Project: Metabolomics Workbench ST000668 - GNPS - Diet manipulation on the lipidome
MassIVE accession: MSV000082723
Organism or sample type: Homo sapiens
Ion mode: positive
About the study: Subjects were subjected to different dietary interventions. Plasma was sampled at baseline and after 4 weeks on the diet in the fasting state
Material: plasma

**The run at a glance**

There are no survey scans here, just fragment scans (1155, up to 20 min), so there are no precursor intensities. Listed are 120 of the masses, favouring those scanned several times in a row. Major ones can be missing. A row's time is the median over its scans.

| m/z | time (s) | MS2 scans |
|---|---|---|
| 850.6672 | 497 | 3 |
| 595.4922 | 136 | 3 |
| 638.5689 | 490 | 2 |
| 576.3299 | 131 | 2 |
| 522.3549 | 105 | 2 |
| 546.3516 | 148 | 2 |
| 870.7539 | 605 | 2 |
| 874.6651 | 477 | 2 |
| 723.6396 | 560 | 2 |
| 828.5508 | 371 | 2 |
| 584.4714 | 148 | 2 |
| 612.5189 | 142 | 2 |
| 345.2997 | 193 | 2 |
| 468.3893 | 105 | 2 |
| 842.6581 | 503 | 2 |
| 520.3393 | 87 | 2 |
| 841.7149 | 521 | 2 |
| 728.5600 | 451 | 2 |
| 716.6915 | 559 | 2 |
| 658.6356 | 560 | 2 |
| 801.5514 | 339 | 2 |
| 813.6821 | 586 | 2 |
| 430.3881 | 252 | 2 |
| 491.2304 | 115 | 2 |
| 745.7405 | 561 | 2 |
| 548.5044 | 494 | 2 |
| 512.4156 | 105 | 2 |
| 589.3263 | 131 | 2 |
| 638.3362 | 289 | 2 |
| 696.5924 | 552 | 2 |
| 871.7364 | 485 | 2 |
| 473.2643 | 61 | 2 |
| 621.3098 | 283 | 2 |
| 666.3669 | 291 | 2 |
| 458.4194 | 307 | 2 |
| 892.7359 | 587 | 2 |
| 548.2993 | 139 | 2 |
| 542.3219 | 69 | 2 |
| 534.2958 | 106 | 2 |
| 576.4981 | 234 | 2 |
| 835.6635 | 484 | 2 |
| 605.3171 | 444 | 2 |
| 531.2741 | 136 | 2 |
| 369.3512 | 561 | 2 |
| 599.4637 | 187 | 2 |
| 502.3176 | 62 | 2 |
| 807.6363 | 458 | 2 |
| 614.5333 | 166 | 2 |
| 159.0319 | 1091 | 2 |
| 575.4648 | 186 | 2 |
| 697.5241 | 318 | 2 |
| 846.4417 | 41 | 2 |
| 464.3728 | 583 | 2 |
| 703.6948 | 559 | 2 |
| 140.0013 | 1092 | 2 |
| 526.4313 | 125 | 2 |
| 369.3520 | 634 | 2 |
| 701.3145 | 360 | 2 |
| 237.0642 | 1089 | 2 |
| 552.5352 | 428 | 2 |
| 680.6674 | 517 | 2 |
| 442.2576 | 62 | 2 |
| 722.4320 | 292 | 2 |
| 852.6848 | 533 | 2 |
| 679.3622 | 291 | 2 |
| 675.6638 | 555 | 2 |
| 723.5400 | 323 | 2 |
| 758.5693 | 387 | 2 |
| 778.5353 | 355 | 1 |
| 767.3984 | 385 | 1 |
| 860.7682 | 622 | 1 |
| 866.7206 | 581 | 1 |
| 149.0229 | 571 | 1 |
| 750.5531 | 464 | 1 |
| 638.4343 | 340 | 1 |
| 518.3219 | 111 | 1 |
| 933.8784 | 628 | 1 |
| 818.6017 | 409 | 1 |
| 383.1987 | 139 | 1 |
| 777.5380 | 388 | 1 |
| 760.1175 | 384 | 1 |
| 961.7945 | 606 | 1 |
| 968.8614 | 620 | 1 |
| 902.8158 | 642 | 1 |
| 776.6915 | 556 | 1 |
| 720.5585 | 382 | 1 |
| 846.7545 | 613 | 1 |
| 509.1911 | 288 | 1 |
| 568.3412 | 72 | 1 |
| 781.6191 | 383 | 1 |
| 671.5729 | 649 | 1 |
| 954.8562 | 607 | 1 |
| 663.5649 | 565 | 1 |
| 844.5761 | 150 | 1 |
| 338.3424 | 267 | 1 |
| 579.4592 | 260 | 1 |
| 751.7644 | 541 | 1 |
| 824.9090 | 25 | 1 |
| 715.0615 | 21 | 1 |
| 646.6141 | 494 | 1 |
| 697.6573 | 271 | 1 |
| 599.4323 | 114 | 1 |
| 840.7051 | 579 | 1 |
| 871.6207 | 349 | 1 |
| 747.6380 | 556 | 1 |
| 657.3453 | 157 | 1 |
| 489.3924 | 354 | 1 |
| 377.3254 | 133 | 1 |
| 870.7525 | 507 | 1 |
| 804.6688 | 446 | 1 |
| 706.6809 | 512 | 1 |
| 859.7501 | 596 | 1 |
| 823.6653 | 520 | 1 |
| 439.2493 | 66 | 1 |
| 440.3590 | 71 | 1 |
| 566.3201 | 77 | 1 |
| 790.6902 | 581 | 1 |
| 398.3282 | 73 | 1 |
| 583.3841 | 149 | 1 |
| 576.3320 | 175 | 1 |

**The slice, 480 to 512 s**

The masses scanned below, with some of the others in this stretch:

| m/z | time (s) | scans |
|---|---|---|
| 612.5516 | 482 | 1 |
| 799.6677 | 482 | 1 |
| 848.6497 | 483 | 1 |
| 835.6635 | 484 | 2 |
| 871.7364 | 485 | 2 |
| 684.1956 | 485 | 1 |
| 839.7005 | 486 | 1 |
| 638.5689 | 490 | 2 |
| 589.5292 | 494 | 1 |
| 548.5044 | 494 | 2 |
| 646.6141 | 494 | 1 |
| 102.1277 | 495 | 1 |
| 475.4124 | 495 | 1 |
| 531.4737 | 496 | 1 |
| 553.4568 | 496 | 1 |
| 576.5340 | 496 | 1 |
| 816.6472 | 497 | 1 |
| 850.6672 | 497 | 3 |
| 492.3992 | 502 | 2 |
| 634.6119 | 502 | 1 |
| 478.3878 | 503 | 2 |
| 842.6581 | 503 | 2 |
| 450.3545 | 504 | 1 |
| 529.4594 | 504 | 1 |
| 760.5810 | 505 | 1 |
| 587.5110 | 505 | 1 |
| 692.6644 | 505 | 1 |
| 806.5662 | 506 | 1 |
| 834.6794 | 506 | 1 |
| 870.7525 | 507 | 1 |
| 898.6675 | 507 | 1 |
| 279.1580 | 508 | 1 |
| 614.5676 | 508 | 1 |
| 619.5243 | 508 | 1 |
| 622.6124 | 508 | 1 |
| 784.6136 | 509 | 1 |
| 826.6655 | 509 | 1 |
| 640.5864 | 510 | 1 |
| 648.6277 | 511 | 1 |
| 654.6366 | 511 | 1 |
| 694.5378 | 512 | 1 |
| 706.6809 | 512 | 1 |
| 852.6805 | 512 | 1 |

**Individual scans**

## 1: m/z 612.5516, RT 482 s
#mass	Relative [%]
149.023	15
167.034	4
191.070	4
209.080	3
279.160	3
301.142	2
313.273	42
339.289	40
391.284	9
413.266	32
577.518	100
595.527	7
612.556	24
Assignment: [M+NH4]+ of DG 16:0_18:1, C37H70O5 (rule-based lipid annotation).
Annotated peaks:
313.273 = C19H37O3+
339.289 = C21H39O3+
577.518 = C37H69O4+ loss of H2O + NH3
595.527 = C37H71O5+ loss of NH3
612.556 = C37H74NO5+ (precursor)

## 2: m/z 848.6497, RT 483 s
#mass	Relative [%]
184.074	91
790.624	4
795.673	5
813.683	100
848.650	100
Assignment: Lipid: PC O-42:6 (C50H90NO7P, [M+H]+). Only the total of carbons and double bonds is known.
Annotated peaks:
184.074 = C5H15NO4P+
848.650 = C50H91NO7P+ (precursor)

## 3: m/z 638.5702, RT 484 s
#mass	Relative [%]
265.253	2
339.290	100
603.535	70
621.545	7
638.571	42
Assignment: C39H76NO5+; most likely C39H72O5 as [M+NH4]+. No structure assigned. Class: Glycerolipids.
Annotated peaks:
339.290 = C21H39O3+
603.535 = C39H71O4+ loss of H2O + NH3
621.545 = C39H73O5+ loss of NH3
638.571 = C39H76NO5+ (precursor)

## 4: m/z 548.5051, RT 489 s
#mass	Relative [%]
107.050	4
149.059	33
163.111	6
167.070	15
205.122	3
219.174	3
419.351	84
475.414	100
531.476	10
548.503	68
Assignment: Likely Irganox 1076, CCCCCCCCCCCCCCCCCCOC(=O)CCc1cc(C(C)(C)C)c(O)c(C(C)(C)C)c1 or a close isomer (C35H62O3, [M+NH4]+).
Annotated peaks:
149.059 = C9H9O2+
163.111 = C11H15O+
167.070 = C9H11O3+
419.351 = C27H47O3+ loss of C8H19N
475.414 = C31H55O3+ loss of C4H11N
531.476 = C35H63O3+ loss of NH3
548.503 = C35H66NO3+ (precursor)

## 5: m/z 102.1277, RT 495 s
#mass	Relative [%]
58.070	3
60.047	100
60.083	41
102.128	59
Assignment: Best ion formula, uncertain: C6H16N+. Much of the strong signal is not assigned to this ion.

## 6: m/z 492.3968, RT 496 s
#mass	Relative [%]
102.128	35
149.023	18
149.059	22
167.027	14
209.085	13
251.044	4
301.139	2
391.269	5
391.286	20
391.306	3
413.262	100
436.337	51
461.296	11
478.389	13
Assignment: Losses from the precursor: C4H8 to 436.337. Low-mass fragments fit 102.128 C6H16N+.

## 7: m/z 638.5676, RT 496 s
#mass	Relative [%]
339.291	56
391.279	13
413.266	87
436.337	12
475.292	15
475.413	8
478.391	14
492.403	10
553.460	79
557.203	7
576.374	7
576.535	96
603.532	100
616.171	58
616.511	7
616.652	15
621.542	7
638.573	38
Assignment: Best ion formula, uncertain: C39H76NO5+. A better scan would help confirm this. Much of the strong signal is not assigned to this ion.

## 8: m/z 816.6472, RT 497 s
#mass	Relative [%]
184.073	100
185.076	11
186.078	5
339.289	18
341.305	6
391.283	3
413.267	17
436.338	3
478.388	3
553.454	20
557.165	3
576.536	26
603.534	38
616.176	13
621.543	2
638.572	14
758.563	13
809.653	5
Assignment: [M+H]+ of PC 38:1, C46H90NO8P (rule-based lipid annotation).
Annotated peaks:
184.073 = C5H15NO4P+
339.289 = C21H39O3+
341.305 = C21H41O3+
576.536 = C37H70NO3+
603.534 = C39H71O4+
638.572 = C39H76NO5+ loss of C7H15O3P

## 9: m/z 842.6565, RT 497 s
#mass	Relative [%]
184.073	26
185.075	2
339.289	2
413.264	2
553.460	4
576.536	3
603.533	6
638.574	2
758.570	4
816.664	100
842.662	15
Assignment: Best ion formula, uncertain: C48H93NO8P+. A better scan would help confirm this.
Annotated peaks:
184.073 = C5H15NO4P+
603.533 = C39H71O4+
842.662 = C48H93NO8P+ (precursor)

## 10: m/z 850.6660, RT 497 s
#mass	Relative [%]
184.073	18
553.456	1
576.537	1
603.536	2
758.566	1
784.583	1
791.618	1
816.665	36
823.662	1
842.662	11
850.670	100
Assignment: Lipid: PC O-42:5 (C50H92NO7P, [M+H]+).
Annotated peaks:
184.073 = C5H15NO4P+
603.536 = C39H71O4+
850.670 = C50H93NO7P+ (precursor)

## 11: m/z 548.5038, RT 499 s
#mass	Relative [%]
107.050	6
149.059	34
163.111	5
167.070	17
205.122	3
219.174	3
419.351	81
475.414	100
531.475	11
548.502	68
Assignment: Likely Irganox 1076, CCCCCCCCCCCCCCCCCCOC(=O)CCc1cc(C(C)(C)C)c(O)c(C(C)(C)C)c1 or a close isomer (C35H62O3, [M+NH4]+).
Annotated peaks:
107.050 = C7H7O+
149.059 = C9H9O2+
163.111 = C11H15O+
167.070 = C9H11O3+
419.351 = C27H47O3+ loss of C8H19N
475.414 = C31H55O3+ loss of C4H11N
531.475 = C35H63O3+ loss of NH3
548.502 = C35H66NO3+ (precursor)

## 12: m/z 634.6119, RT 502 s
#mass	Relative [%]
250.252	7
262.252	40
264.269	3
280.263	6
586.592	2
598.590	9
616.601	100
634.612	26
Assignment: C41H80NO3+; most likely C41H79NO3 as [M+H]+. No structure assigned.
Annotated peaks:
250.252 = C17H32N+
262.252 = C18H32N+
280.263 = C18H34NO+
598.590 = C41H76NO+ loss of 2 H2O
616.601 = C41H78NO2+ loss of H2O
634.612 = C41H80NO3+ (precursor)

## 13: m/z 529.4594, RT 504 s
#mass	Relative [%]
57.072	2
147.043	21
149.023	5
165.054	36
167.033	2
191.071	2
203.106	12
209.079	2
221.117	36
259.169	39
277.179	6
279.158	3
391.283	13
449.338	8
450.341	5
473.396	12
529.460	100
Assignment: Tentatively CCCCCCCCCCCCCCCCCCOC(=O)C=Cc1cc(C(C)(C)C)c(O)c(C(C)(C)C)c1 or a related isomer (C35H60O3, [M+H]+).
Annotated peaks:
147.043 = C9H7O2+
149.023 = C8H5O3+
165.054 = C9H9O3+
191.071 = C11H11O3+
203.106 = C13H15O2+
221.117 = C13H17O3+
259.169 = C17H23O2+
277.179 = C17H25O3+
473.396 = C31H53O3+ loss of C4H8
529.460 = C35H61O3+ (precursor)

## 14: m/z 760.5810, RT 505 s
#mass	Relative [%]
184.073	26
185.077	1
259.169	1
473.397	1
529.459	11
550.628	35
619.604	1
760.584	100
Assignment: [M+H]+ of PC 34:1, C42H82NO8P (rule-based lipid annotation). Only the total of carbons and double bonds is known.
Annotated peaks:
184.073 = C5H15NO4P+
259.169 = C17H23O2+
550.628 = C38H80N+
760.584 = C42H83NO8P+ (precursor)

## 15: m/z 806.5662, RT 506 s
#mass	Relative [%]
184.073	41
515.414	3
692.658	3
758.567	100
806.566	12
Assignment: Best ion formula, uncertain: C46H81NO8P+.

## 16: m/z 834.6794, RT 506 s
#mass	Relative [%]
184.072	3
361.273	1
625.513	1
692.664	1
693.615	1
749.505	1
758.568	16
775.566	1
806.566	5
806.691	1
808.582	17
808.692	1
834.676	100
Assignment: Composition C48H93NNaO8+; not identified further. This ion alone may not settle the call.

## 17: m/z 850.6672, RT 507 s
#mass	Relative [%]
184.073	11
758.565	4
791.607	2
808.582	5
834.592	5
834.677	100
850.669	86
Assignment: Best ion formula, uncertain: C50H93NO7P+. A better scan would help confirm this.

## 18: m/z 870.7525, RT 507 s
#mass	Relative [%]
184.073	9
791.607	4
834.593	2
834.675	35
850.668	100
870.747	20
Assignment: Best ion formula, uncertain: C55H100NO6+. A better scan would help confirm this. Much of the strong signal is not assigned to this ion.

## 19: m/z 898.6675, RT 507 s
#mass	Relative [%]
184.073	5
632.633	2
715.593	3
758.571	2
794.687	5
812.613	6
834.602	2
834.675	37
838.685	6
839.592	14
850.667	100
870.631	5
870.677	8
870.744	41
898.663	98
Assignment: Best ion formula, uncertain: C52H94NNaO7P+. This ion alone may not settle the call.

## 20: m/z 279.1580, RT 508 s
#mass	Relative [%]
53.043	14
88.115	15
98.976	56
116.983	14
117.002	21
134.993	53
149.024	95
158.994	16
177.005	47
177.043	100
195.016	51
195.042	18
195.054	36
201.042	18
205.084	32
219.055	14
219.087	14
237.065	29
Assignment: Composition C16H23O4+; not identified further. Much of the strong signal is not assigned to this ion.

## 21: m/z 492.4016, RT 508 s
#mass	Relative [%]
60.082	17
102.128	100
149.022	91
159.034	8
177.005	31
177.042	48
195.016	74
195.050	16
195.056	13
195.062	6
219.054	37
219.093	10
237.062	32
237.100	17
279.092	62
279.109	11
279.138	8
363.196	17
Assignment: Best ion formula, uncertain: C30H54NO4+. A better scan would help confirm this.

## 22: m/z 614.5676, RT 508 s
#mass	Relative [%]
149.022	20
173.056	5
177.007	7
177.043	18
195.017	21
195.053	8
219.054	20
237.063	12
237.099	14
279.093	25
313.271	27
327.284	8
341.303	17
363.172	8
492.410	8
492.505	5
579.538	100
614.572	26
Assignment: Composition C37H76NO5+; not identified further. A better scan would help confirm this.

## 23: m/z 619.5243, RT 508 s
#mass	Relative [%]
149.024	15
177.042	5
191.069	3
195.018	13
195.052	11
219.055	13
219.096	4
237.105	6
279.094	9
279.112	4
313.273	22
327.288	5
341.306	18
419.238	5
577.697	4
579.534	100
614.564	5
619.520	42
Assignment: Best ion formula, uncertain: C37H72NaO5+.
Annotated peaks:
313.273 = C19H37O3+
327.288 = C20H39O3+
341.306 = C21H41O3+
619.520 = C37H72NaO5+ (precursor)

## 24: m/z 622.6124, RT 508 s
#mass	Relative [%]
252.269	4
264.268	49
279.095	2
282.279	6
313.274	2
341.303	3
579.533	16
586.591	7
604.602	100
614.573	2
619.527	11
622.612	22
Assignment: ceramide; Cer 18:1;O2/22:0; C40H79NO3; [M+H]+.
Annotated peaks:
264.268 = C18H34N+
282.279 = C18H36NO+
586.591 = C40H76NO+ loss of 2 H2O
604.602 = C40H78NO2+ loss of H2O
622.612 = C40H80NO3+ (precursor)

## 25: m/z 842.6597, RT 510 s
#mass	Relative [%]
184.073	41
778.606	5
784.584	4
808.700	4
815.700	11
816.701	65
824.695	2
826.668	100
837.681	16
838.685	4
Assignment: Best ion formula, uncertain: C48H93NO8P+. A better scan would help confirm this.

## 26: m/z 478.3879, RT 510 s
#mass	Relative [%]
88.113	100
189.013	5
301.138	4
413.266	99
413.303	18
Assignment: Composition C29H52NO4+; not identified further. A better scan would help confirm this. Much of the strong signal is not assigned to this ion.

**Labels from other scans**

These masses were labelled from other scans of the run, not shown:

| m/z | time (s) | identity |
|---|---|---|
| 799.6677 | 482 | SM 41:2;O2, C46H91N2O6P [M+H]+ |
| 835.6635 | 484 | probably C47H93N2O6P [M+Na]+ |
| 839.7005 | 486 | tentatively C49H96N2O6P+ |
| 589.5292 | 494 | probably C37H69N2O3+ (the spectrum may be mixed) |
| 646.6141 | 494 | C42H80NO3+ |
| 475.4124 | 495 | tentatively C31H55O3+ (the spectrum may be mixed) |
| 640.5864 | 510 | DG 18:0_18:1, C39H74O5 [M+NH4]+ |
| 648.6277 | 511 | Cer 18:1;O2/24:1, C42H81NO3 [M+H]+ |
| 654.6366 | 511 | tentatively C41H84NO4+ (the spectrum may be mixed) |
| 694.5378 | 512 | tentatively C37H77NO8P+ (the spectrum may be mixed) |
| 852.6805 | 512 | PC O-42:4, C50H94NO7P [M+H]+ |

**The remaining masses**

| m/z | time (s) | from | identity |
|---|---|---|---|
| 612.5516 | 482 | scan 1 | DG 16:0_18:1, C37H70O5 [M+NH4]+ |
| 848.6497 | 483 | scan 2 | PC O-42:6, C50H90NO7P [M+H]+ |
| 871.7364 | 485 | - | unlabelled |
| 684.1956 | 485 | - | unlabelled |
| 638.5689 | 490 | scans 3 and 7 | probably C39H72O5 [M+NH4]+ |
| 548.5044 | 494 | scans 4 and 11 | likely Irganox 1076 or an isomer, C35H62O3 [M+NH4]+, usually a lab contaminant |
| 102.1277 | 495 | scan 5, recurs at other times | tentatively C6H16N+ (the spectrum may be mixed) (perhaps background, or a peak's tail) |
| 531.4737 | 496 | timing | probably [M+H]+ of the molecule that gives 548.5044 (likely Irganox 1076 or an isomer), usually a lab contaminant |
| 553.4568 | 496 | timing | probably [M+Na]+ of the molecule that gives 548.5044 (likely Irganox 1076 or an isomer), usually a lab contaminant |
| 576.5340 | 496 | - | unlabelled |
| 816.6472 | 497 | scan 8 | PC 38:1, C46H90NO8P [M+H]+ |
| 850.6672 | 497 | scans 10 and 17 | PC O-42:5, C50H92NO7P [M+H]+ |
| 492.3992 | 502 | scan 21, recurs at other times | tentatively C30H54NO4+ (perhaps background, or a peak's tail) |
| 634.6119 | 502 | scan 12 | probably C41H79NO3 [M+H]+ |
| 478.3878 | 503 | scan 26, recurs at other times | probably C29H52NO4+ (the spectrum may be mixed) (perhaps background, or a peak's tail) |
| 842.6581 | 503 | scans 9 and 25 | tentatively C48H93NO8P+ |
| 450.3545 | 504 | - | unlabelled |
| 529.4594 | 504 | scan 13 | tentatively CCCCCCCCCCCCCCCCCCOC(=O)C=Cc1cc(C(C)(C)C)c(O)c(C(C)(C)C)c1 or an isomer, C35H60O3 [M+H]+, usually a lab contaminant |
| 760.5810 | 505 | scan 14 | PC 34:1, C42H82NO8P [M+H]+ |
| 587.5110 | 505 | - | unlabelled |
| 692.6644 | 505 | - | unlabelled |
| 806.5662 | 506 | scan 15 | tentatively C46H81NO8P+ |
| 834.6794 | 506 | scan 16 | probably C48H93NNaO8+ |
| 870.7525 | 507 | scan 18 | tentatively C55H100NO6+ (the spectrum may be mixed) |
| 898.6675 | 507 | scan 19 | tentatively C52H94NNaO7P+ |
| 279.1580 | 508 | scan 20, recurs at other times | probably C16H23O4+ (the spectrum may be mixed) (perhaps background, or a peak's tail) |
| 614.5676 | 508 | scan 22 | probably C37H76NO5+ |
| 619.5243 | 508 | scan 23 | tentatively C37H72NaO5+ |
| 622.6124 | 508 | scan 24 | Cer 18:1;O2/22:0, C40H79NO3 [M+H]+ |
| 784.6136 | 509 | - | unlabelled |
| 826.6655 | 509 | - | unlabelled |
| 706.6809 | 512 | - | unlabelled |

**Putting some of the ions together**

- At 494 s, 3 masses probably come from one molecule, likely Irganox 1076 or an isomer (C35H62O3), usually a lab contaminant: 548.5044 [M+NH4]+, 531.4737 [M+H]+ and 553.4568 [M+Na]+.